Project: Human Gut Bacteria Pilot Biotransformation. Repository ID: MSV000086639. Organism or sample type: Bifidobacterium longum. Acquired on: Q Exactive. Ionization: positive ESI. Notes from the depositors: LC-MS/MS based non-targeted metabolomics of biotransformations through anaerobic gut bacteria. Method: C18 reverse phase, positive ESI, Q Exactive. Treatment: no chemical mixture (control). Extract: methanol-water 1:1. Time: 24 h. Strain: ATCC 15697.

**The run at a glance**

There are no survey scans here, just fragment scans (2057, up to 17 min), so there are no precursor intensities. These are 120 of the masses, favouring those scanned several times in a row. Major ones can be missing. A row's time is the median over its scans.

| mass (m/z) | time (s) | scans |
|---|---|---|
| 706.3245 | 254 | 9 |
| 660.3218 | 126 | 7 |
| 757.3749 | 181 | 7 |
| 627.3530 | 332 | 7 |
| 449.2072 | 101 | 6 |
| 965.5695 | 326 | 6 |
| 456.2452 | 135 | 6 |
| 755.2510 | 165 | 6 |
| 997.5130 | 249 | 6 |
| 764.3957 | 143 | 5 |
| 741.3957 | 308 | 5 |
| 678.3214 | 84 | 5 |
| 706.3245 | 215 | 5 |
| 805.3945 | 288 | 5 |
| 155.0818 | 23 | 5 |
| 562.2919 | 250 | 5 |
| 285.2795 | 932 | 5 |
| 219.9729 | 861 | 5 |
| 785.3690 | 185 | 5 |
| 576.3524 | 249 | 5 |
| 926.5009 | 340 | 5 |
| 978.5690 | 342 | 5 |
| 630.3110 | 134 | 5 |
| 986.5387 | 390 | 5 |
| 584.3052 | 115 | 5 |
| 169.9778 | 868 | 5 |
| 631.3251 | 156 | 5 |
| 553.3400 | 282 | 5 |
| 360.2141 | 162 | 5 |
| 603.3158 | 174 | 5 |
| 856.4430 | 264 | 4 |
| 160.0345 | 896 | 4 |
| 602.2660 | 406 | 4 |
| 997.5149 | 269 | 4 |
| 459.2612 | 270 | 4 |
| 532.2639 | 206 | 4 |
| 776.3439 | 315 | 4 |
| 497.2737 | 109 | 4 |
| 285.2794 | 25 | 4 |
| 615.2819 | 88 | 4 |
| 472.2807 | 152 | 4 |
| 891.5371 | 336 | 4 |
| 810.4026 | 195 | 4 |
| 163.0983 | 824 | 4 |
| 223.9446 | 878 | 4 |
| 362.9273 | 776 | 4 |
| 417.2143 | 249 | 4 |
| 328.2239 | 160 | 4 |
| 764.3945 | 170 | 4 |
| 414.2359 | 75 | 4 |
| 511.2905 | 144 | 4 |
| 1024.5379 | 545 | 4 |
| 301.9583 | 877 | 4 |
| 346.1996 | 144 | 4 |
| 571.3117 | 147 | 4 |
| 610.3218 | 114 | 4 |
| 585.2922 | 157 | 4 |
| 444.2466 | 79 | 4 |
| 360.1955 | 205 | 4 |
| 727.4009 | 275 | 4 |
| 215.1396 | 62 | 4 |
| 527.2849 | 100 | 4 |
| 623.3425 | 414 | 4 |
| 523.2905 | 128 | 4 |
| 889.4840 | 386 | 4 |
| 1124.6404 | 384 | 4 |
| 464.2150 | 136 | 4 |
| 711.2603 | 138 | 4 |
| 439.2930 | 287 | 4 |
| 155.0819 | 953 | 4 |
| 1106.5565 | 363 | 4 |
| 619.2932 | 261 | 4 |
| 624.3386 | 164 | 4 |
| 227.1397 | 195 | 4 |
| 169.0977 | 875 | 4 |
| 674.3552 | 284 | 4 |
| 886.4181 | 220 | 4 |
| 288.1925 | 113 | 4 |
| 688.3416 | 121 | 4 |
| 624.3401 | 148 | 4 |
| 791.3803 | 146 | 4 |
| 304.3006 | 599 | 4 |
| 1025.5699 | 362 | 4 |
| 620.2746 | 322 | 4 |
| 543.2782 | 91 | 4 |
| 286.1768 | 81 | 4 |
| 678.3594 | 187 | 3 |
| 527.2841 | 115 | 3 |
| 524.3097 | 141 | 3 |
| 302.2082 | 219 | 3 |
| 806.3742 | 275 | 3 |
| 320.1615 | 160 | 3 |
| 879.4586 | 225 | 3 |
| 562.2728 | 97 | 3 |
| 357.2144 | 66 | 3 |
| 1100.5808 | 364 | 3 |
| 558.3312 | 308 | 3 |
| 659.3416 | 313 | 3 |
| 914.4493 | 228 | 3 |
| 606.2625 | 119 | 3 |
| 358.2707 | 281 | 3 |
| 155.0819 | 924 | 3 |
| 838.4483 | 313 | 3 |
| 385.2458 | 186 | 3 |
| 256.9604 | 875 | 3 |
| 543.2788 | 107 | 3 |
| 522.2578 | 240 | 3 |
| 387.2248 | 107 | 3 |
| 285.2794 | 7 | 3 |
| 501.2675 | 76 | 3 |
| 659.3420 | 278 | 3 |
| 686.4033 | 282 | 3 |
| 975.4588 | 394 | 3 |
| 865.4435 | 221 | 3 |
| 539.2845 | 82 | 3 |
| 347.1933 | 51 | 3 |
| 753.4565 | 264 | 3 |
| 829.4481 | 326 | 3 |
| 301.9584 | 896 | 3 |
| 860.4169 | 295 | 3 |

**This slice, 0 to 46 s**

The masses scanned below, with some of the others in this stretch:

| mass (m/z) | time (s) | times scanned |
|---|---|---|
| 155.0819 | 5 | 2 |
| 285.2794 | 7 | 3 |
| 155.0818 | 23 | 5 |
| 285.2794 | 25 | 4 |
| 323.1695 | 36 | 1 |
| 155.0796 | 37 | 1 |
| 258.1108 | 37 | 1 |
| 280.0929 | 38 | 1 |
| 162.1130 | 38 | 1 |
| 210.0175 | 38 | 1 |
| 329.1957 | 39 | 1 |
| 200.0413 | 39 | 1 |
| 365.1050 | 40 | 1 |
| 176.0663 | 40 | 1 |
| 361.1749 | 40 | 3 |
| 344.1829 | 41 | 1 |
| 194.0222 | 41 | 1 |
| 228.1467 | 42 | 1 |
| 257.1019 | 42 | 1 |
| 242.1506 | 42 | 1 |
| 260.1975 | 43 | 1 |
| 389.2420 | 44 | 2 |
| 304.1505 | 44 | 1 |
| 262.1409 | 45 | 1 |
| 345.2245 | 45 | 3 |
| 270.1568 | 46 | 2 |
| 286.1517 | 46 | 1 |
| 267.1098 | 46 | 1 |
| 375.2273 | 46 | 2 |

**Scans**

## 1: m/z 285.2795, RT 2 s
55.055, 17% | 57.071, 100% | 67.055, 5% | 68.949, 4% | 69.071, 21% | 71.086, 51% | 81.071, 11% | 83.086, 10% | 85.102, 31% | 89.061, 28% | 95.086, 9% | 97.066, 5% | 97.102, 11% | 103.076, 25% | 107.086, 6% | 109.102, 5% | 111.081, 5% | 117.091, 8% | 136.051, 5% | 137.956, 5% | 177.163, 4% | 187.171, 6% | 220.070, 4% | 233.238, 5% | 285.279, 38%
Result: Likely stearic acid, CCCCCCCCCCCCCCCCCC(=O)O or a close isomer (C18H36O2, [M+H]+). Estimated probability 0.83. Class: Fatty Acyls.
Chance of each structure for C18H36O2 [M+H]+:
  stearic acid, CCCCCCCCCCCCCCCCCC(=O)O: 0.26
  ethyl hexadecanoate, CCCCCCCCCCCCCCCC(=O)OCC: 0.06
  none of these: 0.68
Peak formulas, by exact mass:
  m/z 285.279 C18H37O2+ (precursor)
  m/z 117.091 C6H13O2+
  m/z 111.081 C7H11O+
  m/z 109.102 C8H13+
  m/z 107.086 C8H11+
  m/z 103.076 C5H11O2+
  m/z 97.102 C7H13+
  m/z 97.066 C6H9O+
  m/z 95.086 C7H11+
  m/z 85.102 C6H13+
  m/z 83.086 C6H11+
  m/z 81.071 C6H9+
  m/z 71.086 C5H11+
  m/z 69.071 C5H9+
  m/z 67.055 C5H7+
  m/z 57.071 C4H9+
  m/z 55.055 C4H7+

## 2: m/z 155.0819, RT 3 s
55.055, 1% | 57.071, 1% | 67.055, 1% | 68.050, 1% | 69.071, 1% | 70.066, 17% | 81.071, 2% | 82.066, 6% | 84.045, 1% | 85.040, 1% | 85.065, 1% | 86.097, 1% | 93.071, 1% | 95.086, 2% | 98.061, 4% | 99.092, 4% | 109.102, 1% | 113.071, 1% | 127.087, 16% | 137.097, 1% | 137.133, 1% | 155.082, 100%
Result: Likely Cyclo-prolylglycine, O=C1NCC(=O)N2CCCC12 or a close isomer (C7H10N2O2, [M+H]+). Estimated probability 0.74. Class: Carboxylic acids and derivatives.
Chance of each structure for C7H10N2O2 [M+H]+:
  Cyclo-prolylglycine, O=C1NCC(=O)N2CCCC12: 0.46
  none of these: 0.54
Peak formulas, by exact mass:
  m/z 155.082 C7H11N2O2+ (precursor)
  m/z 127.087 C6H11N2O+ (loss of CO)
  m/z 113.071 C5H9N2O+ (loss of C2H2O)
  m/z 99.092 C5H11N2+ (loss of C2O2)
  m/z 98.061 C5H8NO+ (loss of C2H3NO)
  m/z 84.045 C4H6NO+ (loss of C3H5NO)
  m/z 82.066 C5H8N+ (loss of C2H3NO2)
  m/z 81.071 C6H9+ (loss of CH2N2O2)
  m/z 70.066 C4H8N+ (loss of C3H3NO2)
  m/z 67.055 C5H7+ (loss of C2H4N2O2)
  m/z 57.071 C4H9+ (loss of C3H2N2O2)

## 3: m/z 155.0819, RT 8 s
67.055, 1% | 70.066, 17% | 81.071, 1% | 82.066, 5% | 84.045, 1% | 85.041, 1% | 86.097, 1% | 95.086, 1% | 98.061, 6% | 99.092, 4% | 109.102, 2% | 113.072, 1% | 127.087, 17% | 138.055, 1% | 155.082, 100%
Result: Likely Cyclo-prolylglycine, O=C1NCC(=O)N2CCCC12 or a close isomer (C7H10N2O2, [M+H]+). Estimated probability 0.75. Class: Carboxylic acids and derivatives.
Chance of each structure for C7H10N2O2 [M+H]+:
  Cyclo-prolylglycine, O=C1NCC(=O)N2CCCC12: 0.46
  none of these: 0.54
Peak formulas, by exact mass:
  m/z 155.082 C7H11N2O2+ (precursor)
  m/z 127.087 C6H11N2O+ (loss of CO)
  m/z 113.072 C5H9N2O+ (loss of C2H2O)
  m/z 99.092 C5H11N2+ (loss of C2O2)
  m/z 98.061 C5H8NO+ (loss of C2H3NO)
  m/z 85.041 C3H5N2O+ (loss of C4H6O)
  m/z 84.045 C4H6NO+ (loss of C3H5NO)
  m/z 82.066 C5H8N+ (loss of C2H3NO2)
  m/z 81.071 C6H9+ (loss of CH2N2O2)
  m/z 70.066 C4H8N+ (loss of C3H3NO2)
  m/z 67.055 C5H7+ (loss of C2H4N2O2)

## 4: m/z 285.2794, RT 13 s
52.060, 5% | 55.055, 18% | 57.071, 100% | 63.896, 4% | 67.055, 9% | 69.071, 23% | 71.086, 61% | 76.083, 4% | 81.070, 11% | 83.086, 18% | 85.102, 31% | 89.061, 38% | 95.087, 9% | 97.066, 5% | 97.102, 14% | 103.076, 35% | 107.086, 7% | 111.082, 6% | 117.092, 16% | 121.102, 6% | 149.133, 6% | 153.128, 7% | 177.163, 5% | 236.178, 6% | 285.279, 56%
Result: Likely stearic acid, CCCCCCCCCCCCCCCCCC(=O)O or a close isomer (C18H36O2, [M+H]+). Estimated probability 0.83. Class: Fatty Acyls.
Chance of each structure for C18H36O2 [M+H]+:
  stearic acid, CCCCCCCCCCCCCCCCCC(=O)O: 0.26
  ethyl hexadecanoate, CCCCCCCCCCCCCCCC(=O)OCC: 0.06
  none of these: 0.68
Peak formulas, by exact mass:
  m/z 285.279 C18H37O2+ (precursor)
  m/z 153.128 C10H17O+
  m/z 149.133 C11H17+
  m/z 121.102 C9H13+
  m/z 117.092 C6H13O2+
  m/z 111.082 C7H11O+
  m/z 107.086 C8H11+
  m/z 103.076 C5H11O2+
  m/z 97.102 C7H13+
  m/z 97.066 C6H9O+
  m/z 95.087 C7H11+
  m/z 85.102 C6H13+
  m/z 83.086 C6H11+
  m/z 81.070 C6H9+
  m/z 71.086 C5H11+
  m/z 69.071 C5H9+
  m/z 67.055 C5H7+
  m/z 57.071 C4H9+
  m/z 55.055 C4H7+

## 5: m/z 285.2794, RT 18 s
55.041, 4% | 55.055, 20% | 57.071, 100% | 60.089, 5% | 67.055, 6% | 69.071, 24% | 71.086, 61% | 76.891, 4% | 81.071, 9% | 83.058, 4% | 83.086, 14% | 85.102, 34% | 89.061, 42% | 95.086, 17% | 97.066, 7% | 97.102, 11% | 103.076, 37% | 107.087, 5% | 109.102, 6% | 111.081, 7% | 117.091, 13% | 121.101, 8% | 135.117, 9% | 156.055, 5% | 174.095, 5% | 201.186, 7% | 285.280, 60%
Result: Likely stearic acid, CCCCCCCCCCCCCCCCCC(=O)O or a close isomer (C18H36O2, [M+H]+). Estimated probability 0.83. Class: Fatty Acyls.
Chance of each structure for C18H36O2 [M+H]+:
  stearic acid, CCCCCCCCCCCCCCCCCC(=O)O: 0.26
  ethyl hexadecanoate, CCCCCCCCCCCCCCCC(=O)OCC: 0.06
  none of these: 0.68
Peak formulas, by exact mass:
  m/z 285.280 C18H37O2+ (precursor)
  m/z 201.186 C12H25O2+ (loss of C6H12)
  m/z 135.117 C10H15+
  m/z 121.101 C9H13+
  m/z 117.091 C6H13O2+
  m/z 111.081 C7H11O+
  m/z 109.102 C8H13+
  m/z 107.087 C8H11+
  m/z 103.076 C5H11O2+
  m/z 97.102 C7H13+
  m/z 97.066 C6H9O+
  m/z 95.086 C7H11+
  m/z 85.102 C6H13+
  m/z 83.086 C6H11+
  m/z 81.071 C6H9+
  m/z 71.086 C5H11+
  m/z 69.071 C5H9+
  m/z 67.055 C5H7+
  m/z 57.071 C4H9+
  m/z 55.055 C4H7+

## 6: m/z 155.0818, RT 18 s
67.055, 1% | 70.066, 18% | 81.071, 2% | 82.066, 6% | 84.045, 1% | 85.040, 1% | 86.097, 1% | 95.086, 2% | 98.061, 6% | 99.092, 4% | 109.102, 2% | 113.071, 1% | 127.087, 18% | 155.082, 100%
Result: Likely Cyclo-prolylglycine, O=C1NCC(=O)N2CCCC12 or a close isomer (C7H10N2O2, [M+H]+). Estimated probability 0.75. Class: Carboxylic acids and derivatives.
Chance of each structure for C7H10N2O2 [M+H]+:
  Cyclo-prolylglycine, O=C1NCC(=O)N2CCCC12: 0.46
  none of these: 0.54
Peak formulas, by exact mass:
  m/z 155.082 C7H11N2O2+ (precursor)
  m/z 127.087 C6H11N2O+ (loss of CO)
  m/z 113.071 C5H9N2O+ (loss of C2H2O)
  m/z 99.092 C5H11N2+ (loss of C2O2)
  m/z 98.061 C5H8NO+ (loss of C2H3NO)
  m/z 84.045 C4H6NO+ (loss of C3H5NO)
  m/z 82.066 C5H8N+ (loss of C2H3NO2)
  m/z 81.071 C6H9+ (loss of CH2N2O2)
  m/z 70.066 C4H8N+ (loss of C3H3NO2)
  m/z 67.055 C5H7+ (loss of C2H4N2O2)

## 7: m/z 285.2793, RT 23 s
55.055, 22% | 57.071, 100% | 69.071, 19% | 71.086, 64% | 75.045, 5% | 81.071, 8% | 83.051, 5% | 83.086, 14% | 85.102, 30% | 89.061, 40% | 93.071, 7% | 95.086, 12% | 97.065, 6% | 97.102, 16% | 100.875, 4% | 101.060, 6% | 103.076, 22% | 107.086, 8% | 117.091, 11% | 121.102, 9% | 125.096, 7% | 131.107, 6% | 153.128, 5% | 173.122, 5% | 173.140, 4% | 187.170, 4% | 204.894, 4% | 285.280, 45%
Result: Likely stearic acid, CCCCCCCCCCCCCCCCCC(=O)O or a close isomer (C18H36O2, [M+H]+). Estimated probability 0.82. Class: Fatty Acyls.
Chance of each structure for C18H36O2 [M+H]+:
  stearic acid, CCCCCCCCCCCCCCCCCC(=O)O: 0.26
  ethyl hexadecanoate, CCCCCCCCCCCCCCCC(=O)OCC: 0.06
  none of these: 0.68
Peak formulas, by exact mass:
  m/z 285.280 C18H37O2+ (precursor)
  m/z 187.170 C11H23O2+ (loss of C7H14)
  m/z 153.128 C10H17O+
  m/z 131.107 C7H15O2+
  m/z 125.096 C8H13O+
  m/z 121.102 C9H13+
  m/z 117.091 C6H13O2+
  m/z 107.086 C8H11+
  m/z 103.076 C5H11O2+
  m/z 101.060 C5H9O2+
  m/z 97.102 C7H13+
  m/z 97.065 C6H9O+
  m/z 95.086 C7H11+
  m/z 93.071 C7H9+
  m/z 85.102 C6H13+
  m/z 83.086 C6H11+
  m/z 81.071 C6H9+
  m/z 75.045 C3H7O2+
  m/z 71.086 C5H11+
  m/z 69.071 C5H9+
  m/z 57.071 C4H9+
  m/z 55.055 C4H7+

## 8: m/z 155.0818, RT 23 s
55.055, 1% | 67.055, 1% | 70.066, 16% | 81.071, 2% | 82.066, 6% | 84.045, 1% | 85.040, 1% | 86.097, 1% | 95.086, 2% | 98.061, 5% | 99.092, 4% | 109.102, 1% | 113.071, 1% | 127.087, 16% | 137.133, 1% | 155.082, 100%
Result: Likely Cyclo-prolylglycine, O=C1NCC(=O)N2CCCC12 or a close isomer (C7H10N2O2, [M+H]+). Estimated probability 0.75. Class: Carboxylic acids and derivatives.
Chance of each structure for C7H10N2O2 [M+H]+:
  Cyclo-prolylglycine, O=C1NCC(=O)N2CCCC12: 0.46
  none of these: 0.54
Peak formulas, by exact mass:
  m/z 155.082 C7H11N2O2+ (precursor)
  m/z 127.087 C6H11N2O+ (loss of CO)
  m/z 113.071 C5H9N2O+ (loss of C2H2O)
  m/z 99.092 C5H11N2+ (loss of C2O2)
  m/z 98.061 C5H8NO+ (loss of C2H3NO)
  m/z 84.045 C4H6NO+ (loss of C3H5NO)
  m/z 82.066 C5H8N+ (loss of C2H3NO2)
  m/z 81.071 C6H9+ (loss of CH2N2O2)
  m/z 70.066 C4H8N+ (loss of C3H3NO2)
  m/z 67.055 C5H7+ (loss of C2H4N2O2)

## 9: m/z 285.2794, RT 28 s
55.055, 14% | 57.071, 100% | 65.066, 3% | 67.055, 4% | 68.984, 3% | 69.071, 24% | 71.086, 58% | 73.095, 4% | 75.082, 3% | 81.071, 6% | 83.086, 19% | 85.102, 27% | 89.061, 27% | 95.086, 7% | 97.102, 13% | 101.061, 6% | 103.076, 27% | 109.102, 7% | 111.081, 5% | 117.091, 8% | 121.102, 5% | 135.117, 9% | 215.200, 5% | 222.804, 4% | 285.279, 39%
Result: Likely stearic acid, CCCCCCCCCCCCCCCCCC(=O)O or a close isomer (C18H36O2, [M+H]+). Estimated probability 0.83. Class: Fatty Acyls.
Chance of each structure for C18H36O2 [M+H]+:
  stearic acid, CCCCCCCCCCCCCCCCCC(=O)O: 0.26
  ethyl hexadecanoate, CCCCCCCCCCCCCCCC(=O)OCC: 0.06
  none of these: 0.68
Peak formulas, by exact mass:
  m/z 285.279 C18H37O2+ (precursor)
  m/z 215.200 C13H27O2+ (loss of C5H10)
  m/z 135.117 C10H15+
  m/z 121.102 C9H13+
  m/z 117.091 C6H13O2+
  m/z 111.081 C7H11O+
  m/z 109.102 C8H13+
  m/z 103.076 C5H11O2+
  m/z 101.061 C5H9O2+
  m/z 97.102 C7H13+
  m/z 95.086 C7H11+
  m/z 85.102 C6H13+
  m/z 83.086 C6H11+
  m/z 81.071 C6H9+
  m/z 71.086 C5H11+
  m/z 69.071 C5H9+
  m/z 57.071 C4H9+
  m/z 55.055 C4H7+

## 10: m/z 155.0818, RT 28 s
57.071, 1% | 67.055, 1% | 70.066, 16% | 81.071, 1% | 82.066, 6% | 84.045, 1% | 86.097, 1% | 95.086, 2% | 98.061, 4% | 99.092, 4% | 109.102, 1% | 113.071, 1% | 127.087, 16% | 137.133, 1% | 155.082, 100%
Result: Likely Cyclo-prolylglycine, O=C1NCC(=O)N2CCCC12 or a close isomer (C7H10N2O2, [M+H]+). Estimated probability 0.75. Class: Carboxylic acids and derivatives.
Chance of each structure for C7H10N2O2 [M+H]+:
  Cyclo-prolylglycine, O=C1NCC(=O)N2CCCC12: 0.46
  none of these: 0.54
Peak formulas, by exact mass:
  m/z 155.082 C7H11N2O2+ (precursor)
  m/z 127.087 C6H11N2O+ (loss of CO)
  m/z 113.071 C5H9N2O+ (loss of C2H2O)
  m/z 99.092 C5H11N2+ (loss of C2O2)
  m/z 98.061 C5H8NO+ (loss of C2H3NO)
  m/z 84.045 C4H6NO+ (loss of C3H5NO)
  m/z 82.066 C5H8N+ (loss of C2H3NO2)
  m/z 81.071 C6H9+ (loss of CH2N2O2)
  m/z 70.066 C4H8N+ (loss of C3H3NO2)
  m/z 67.055 C5H7+ (loss of C2H4N2O2)

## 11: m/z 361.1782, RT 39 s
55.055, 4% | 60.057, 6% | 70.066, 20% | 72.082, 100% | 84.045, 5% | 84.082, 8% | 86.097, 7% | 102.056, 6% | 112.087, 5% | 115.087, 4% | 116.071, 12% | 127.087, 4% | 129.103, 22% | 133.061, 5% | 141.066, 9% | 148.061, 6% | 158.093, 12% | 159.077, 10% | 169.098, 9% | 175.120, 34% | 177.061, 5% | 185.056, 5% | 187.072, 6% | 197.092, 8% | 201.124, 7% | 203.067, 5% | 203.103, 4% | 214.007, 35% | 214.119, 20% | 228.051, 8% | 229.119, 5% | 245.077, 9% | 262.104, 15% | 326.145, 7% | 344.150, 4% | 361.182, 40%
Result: Low-mass fragments fit 159.077 C6H11N2O3+, 158.093 C6H12N3O2+, 141.066 C6H9N2O2+, 129.103 C6H13N2O+, 116.071 C5H10NO2+, 102.056 C4H8NO2+, 86.097 C5H12N+, 84.082 C5H10N+, 84.045 C4H6NO+, 72.082 C4H10N+, 70.066 C4H8N+.

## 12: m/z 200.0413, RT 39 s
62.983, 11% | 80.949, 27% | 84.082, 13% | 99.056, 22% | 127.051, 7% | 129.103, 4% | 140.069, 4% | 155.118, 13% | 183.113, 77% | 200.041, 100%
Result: Unassigned.

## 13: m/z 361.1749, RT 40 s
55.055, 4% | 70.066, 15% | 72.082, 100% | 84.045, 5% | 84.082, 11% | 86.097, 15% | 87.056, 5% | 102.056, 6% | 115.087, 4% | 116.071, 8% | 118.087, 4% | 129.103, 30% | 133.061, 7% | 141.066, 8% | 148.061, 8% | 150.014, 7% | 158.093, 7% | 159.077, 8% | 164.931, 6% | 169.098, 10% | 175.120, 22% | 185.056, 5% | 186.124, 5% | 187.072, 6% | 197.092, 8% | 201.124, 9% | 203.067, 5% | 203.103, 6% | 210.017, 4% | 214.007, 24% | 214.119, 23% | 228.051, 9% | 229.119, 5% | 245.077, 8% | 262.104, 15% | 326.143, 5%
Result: Low-mass fragments fit 169.098 C8H13N2O2+, 159.077 C6H11N2O3+, 158.093 C6H12N3O2+, 141.066 C6H9N2O2+, 129.103 C6H13N2O+, 116.071 C5H10NO2+, 102.056 C4H8NO2+, 86.097 C5H12N+, 84.082 C5H10N+, 84.045 C4H6NO+, 72.082 C4H10N+, 70.066 C4H8N+.

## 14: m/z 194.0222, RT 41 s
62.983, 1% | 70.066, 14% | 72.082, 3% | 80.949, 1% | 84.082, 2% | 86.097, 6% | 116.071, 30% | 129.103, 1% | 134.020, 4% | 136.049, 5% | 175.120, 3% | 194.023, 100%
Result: Low-mass fragments fit 70.066 C4H8N+.

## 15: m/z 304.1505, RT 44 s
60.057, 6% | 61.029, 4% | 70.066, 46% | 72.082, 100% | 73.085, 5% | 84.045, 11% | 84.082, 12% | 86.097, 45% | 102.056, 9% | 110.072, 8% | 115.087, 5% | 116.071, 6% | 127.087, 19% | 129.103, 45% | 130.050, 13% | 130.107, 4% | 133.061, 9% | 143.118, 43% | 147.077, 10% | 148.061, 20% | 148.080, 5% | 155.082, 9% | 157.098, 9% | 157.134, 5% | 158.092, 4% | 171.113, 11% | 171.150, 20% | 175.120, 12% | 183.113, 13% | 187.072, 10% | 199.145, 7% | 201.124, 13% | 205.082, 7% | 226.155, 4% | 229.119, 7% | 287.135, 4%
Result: Tentatively Val-Gly-Glu, CC(C)C(N)C(=O)NCC(=O)NC(CCC(=O)O)C(=O)O or a related isomer (C12H21N3O6, [M+H]+). Estimated probability 0.52.
Chance of each structure for C12H21N3O6 [M+H]+:
  Val-Gly-Glu, CC(C)C(N)C(=O)NCC(=O)NC(CCC(=O)O)C(=O)O: 0.43
  Gly-Val-Glu, CC(C)C(NC(=O)CN)C(=O)NC(CCC(=O)O)C(=O)O: 0.03
  none of these: 0.54
Peak formulas, by exact mass:
  m/z 229.119 C10H17N2O4+ (loss of C2H5NO2)
  m/z 226.155 C11H20N3O2+ (loss of CH2O4)
  m/z 205.082 C7H13N2O5+ (loss of C5H9NO)
  m/z 201.124 C9H17N2O3+
  m/z 199.145 C10H19N2O2+
  m/z 187.072 C7H11N2O4+
  m/z 183.113 C9H15N2O2+
  m/z 171.150 C9H19N2O+
  m/z 171.113 C8H15N2O2+
  m/z 158.092 C6H12N3O2+
  m/z 157.134 C8H17N2O+
  m/z 157.098 C7H13N2O2+
  m/z 155.082 C7H11N2O2+
  m/z 148.061 C5H10NO4+
  m/z 147.077 C5H11N2O3+
  m/z 143.118 C7H15N2O+
  m/z 133.061 C4H9N2O3+
  m/z 130.050 C5H8NO3+
  m/z 129.103 C6H13N2O+
  m/z 127.087 C6H11N2O+
  m/z 116.071 C5H10NO2+
  m/z 115.087 C5H11N2O+
  m/z 110.072 C5H8N3+
  m/z 102.056 C4H8NO2+
  m/z 86.097 C5H12N+
  m/z 84.082 C5H10N+
  m/z 84.045 C4H6NO+
  m/z 72.082 C4H10N+
  m/z 70.066 C4H8N+
  m/z 61.029 C2H5O2+

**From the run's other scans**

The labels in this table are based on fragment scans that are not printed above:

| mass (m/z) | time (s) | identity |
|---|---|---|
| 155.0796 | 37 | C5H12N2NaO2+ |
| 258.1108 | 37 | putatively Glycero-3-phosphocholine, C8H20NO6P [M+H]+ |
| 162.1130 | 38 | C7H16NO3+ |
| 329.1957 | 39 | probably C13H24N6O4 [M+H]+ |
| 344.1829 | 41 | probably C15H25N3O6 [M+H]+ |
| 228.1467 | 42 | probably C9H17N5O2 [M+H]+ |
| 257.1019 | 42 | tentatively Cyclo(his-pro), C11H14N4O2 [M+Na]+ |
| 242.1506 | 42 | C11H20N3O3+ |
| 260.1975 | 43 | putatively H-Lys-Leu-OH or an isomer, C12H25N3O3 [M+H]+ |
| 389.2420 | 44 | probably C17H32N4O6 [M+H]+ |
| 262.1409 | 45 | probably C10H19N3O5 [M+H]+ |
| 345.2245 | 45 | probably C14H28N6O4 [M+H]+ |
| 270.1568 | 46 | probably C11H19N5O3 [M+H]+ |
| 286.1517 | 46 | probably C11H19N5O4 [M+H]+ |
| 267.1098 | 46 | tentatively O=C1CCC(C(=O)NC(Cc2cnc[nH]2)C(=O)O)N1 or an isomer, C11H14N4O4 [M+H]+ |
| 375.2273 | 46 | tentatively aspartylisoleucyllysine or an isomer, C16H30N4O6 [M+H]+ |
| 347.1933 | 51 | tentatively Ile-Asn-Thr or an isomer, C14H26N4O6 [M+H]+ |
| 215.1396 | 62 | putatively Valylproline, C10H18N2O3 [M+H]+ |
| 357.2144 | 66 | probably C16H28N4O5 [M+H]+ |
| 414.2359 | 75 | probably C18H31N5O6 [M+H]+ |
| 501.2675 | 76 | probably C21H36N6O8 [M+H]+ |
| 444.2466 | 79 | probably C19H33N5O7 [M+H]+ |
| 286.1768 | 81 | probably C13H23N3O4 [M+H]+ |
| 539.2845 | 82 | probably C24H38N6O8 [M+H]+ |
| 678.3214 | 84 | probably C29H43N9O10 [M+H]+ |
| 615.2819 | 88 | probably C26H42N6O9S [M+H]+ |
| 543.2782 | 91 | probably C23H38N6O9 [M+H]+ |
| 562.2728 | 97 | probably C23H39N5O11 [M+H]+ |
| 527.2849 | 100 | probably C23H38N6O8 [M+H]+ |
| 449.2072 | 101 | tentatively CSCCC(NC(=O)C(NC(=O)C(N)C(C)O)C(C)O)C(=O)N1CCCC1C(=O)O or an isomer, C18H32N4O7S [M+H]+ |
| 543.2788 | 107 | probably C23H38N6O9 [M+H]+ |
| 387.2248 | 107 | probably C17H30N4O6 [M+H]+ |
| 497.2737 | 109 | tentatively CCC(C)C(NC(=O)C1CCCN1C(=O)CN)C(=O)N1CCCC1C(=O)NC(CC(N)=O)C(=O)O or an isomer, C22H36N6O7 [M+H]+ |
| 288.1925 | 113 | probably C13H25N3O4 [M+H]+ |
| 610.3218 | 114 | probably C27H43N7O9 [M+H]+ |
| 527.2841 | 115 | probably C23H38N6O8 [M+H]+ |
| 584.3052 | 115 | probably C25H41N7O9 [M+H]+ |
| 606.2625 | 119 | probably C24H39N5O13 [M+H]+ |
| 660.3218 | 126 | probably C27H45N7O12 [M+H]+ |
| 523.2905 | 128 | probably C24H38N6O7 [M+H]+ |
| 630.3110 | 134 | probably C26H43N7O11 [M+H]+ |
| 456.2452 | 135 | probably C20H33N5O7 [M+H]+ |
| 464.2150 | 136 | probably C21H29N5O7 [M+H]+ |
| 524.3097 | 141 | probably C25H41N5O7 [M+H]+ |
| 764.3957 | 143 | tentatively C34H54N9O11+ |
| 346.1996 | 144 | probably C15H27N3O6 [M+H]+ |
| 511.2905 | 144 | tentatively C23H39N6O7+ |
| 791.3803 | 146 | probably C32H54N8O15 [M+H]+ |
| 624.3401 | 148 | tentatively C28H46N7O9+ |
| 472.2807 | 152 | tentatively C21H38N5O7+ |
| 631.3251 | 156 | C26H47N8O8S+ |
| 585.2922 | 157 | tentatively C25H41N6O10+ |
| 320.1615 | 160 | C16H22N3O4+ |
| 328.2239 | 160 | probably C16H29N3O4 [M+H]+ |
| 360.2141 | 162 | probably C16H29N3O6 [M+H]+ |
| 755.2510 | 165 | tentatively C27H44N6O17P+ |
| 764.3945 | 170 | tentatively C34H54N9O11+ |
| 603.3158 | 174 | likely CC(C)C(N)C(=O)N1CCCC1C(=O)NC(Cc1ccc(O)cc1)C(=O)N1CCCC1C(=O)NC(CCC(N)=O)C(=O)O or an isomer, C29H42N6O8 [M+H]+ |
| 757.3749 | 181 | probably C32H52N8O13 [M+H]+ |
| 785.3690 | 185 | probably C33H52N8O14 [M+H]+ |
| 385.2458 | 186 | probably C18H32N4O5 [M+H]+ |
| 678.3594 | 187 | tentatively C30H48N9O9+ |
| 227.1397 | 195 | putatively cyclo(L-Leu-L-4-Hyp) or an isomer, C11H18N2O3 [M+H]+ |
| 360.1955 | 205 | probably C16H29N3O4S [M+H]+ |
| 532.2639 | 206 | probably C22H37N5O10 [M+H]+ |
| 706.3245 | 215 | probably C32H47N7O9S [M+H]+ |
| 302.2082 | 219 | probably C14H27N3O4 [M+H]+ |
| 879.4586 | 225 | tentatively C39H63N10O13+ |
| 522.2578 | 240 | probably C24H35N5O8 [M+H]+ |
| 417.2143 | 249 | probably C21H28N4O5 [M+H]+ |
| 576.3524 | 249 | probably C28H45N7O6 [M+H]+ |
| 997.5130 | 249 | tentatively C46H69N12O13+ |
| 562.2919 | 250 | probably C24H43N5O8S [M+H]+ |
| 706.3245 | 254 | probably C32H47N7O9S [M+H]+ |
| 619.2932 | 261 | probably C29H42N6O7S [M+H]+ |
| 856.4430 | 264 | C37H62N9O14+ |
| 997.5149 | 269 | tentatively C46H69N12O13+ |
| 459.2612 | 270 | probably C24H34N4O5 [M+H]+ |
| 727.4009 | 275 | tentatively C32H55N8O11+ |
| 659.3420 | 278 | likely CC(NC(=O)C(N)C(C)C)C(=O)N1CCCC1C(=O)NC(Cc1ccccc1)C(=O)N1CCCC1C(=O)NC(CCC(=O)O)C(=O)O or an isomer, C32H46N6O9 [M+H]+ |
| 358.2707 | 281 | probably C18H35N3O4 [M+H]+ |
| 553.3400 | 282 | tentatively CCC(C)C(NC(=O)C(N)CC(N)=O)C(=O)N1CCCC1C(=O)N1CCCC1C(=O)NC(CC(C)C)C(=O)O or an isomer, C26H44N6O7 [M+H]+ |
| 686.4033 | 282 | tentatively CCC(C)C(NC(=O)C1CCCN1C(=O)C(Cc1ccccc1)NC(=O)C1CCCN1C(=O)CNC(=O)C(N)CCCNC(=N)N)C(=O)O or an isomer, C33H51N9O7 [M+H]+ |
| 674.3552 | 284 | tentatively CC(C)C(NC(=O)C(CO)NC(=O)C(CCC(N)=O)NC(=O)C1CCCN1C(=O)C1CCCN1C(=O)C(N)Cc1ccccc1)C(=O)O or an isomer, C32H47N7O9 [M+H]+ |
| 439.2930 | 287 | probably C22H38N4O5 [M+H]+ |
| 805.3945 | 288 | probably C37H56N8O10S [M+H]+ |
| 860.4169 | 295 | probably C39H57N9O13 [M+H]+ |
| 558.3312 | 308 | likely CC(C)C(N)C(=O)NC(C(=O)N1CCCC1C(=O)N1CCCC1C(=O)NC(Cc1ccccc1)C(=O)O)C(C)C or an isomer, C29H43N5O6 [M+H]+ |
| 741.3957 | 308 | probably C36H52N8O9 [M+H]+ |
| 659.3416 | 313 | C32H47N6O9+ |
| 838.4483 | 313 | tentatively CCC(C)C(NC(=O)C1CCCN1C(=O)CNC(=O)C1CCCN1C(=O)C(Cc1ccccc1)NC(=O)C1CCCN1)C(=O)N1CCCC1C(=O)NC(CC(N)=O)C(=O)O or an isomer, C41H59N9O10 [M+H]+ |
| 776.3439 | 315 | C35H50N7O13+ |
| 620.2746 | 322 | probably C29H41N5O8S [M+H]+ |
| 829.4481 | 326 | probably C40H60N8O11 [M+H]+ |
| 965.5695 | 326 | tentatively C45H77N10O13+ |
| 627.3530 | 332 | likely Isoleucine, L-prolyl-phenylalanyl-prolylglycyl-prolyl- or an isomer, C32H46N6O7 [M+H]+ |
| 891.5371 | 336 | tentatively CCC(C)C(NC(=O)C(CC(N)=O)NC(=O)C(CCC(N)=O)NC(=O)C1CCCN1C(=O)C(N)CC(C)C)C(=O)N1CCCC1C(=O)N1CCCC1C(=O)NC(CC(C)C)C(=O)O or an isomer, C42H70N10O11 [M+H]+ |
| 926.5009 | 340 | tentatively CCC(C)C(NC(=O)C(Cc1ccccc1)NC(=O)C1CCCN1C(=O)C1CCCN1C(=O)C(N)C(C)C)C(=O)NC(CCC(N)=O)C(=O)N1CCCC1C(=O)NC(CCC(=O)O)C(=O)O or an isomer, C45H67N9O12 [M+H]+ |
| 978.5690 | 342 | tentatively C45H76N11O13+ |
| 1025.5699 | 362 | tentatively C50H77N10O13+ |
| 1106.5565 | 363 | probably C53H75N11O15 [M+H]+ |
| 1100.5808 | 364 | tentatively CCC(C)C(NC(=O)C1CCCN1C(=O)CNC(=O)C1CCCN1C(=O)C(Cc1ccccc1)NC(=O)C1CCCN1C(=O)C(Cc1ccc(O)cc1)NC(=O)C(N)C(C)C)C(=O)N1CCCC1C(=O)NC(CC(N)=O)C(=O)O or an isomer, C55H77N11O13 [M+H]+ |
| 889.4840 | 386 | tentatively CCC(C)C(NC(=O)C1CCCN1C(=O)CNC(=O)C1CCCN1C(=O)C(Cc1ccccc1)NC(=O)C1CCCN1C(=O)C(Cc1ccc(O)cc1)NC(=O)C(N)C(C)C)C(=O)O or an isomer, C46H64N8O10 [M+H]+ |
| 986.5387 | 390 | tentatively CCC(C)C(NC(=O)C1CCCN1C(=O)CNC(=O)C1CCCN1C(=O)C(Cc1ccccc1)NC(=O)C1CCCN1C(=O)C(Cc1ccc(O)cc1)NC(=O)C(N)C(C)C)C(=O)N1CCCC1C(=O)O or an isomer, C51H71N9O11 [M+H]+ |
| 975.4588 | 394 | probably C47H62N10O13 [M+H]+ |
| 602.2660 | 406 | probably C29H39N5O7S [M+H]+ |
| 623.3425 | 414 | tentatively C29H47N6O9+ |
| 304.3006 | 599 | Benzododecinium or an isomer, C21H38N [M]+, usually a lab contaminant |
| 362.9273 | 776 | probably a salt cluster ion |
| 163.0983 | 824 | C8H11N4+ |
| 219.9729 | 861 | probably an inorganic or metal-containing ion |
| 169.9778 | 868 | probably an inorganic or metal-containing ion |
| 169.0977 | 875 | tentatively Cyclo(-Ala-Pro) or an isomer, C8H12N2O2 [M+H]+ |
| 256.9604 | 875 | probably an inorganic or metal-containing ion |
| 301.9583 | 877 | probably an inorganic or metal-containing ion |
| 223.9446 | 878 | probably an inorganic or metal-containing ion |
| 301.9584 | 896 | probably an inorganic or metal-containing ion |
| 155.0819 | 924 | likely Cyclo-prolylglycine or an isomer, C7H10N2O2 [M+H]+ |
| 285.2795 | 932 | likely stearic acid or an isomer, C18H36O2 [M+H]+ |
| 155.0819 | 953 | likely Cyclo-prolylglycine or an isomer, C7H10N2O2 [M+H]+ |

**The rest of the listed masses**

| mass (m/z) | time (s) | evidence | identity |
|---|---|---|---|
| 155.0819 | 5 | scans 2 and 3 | likely Cyclo-prolylglycine or an isomer, C7H10N2O2 [M+H]+ |
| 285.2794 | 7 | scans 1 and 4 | likely stearic acid or an isomer, C18H36O2 [M+H]+ |
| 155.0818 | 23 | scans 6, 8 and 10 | likely Cyclo-prolylglycine or an isomer, C7H10N2O2 [M+H]+ |
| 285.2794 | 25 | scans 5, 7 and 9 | likely stearic acid or an isomer, C18H36O2 [M+H]+ |
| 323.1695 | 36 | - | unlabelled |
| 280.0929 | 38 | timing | probably [M+Na]+ of the molecule that gives 258.1108 (putatively Glycero-3-phosphocholine) |
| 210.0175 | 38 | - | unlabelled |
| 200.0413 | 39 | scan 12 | unlabelled |
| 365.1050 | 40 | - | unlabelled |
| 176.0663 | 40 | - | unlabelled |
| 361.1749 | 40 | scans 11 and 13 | unlabelled |
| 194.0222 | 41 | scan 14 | unlabelled |
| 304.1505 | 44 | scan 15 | tentatively Val-Gly-Glu or an isomer, C12H21N3O6 [M+H]+ |
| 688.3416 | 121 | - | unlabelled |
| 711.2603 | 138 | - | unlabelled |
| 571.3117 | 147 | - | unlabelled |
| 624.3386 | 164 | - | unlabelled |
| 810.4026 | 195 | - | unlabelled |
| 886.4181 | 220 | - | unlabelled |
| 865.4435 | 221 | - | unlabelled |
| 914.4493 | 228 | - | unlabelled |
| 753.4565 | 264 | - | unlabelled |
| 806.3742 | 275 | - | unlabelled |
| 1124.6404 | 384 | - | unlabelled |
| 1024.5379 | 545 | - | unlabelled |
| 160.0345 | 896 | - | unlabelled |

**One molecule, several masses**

- At 37 s, 2 masses probably come from one molecule, putatively Glycero-3-phosphocholine (C8H20NO6P): 258.1108 [M+H]+ and 280.0929 [M+Na]+.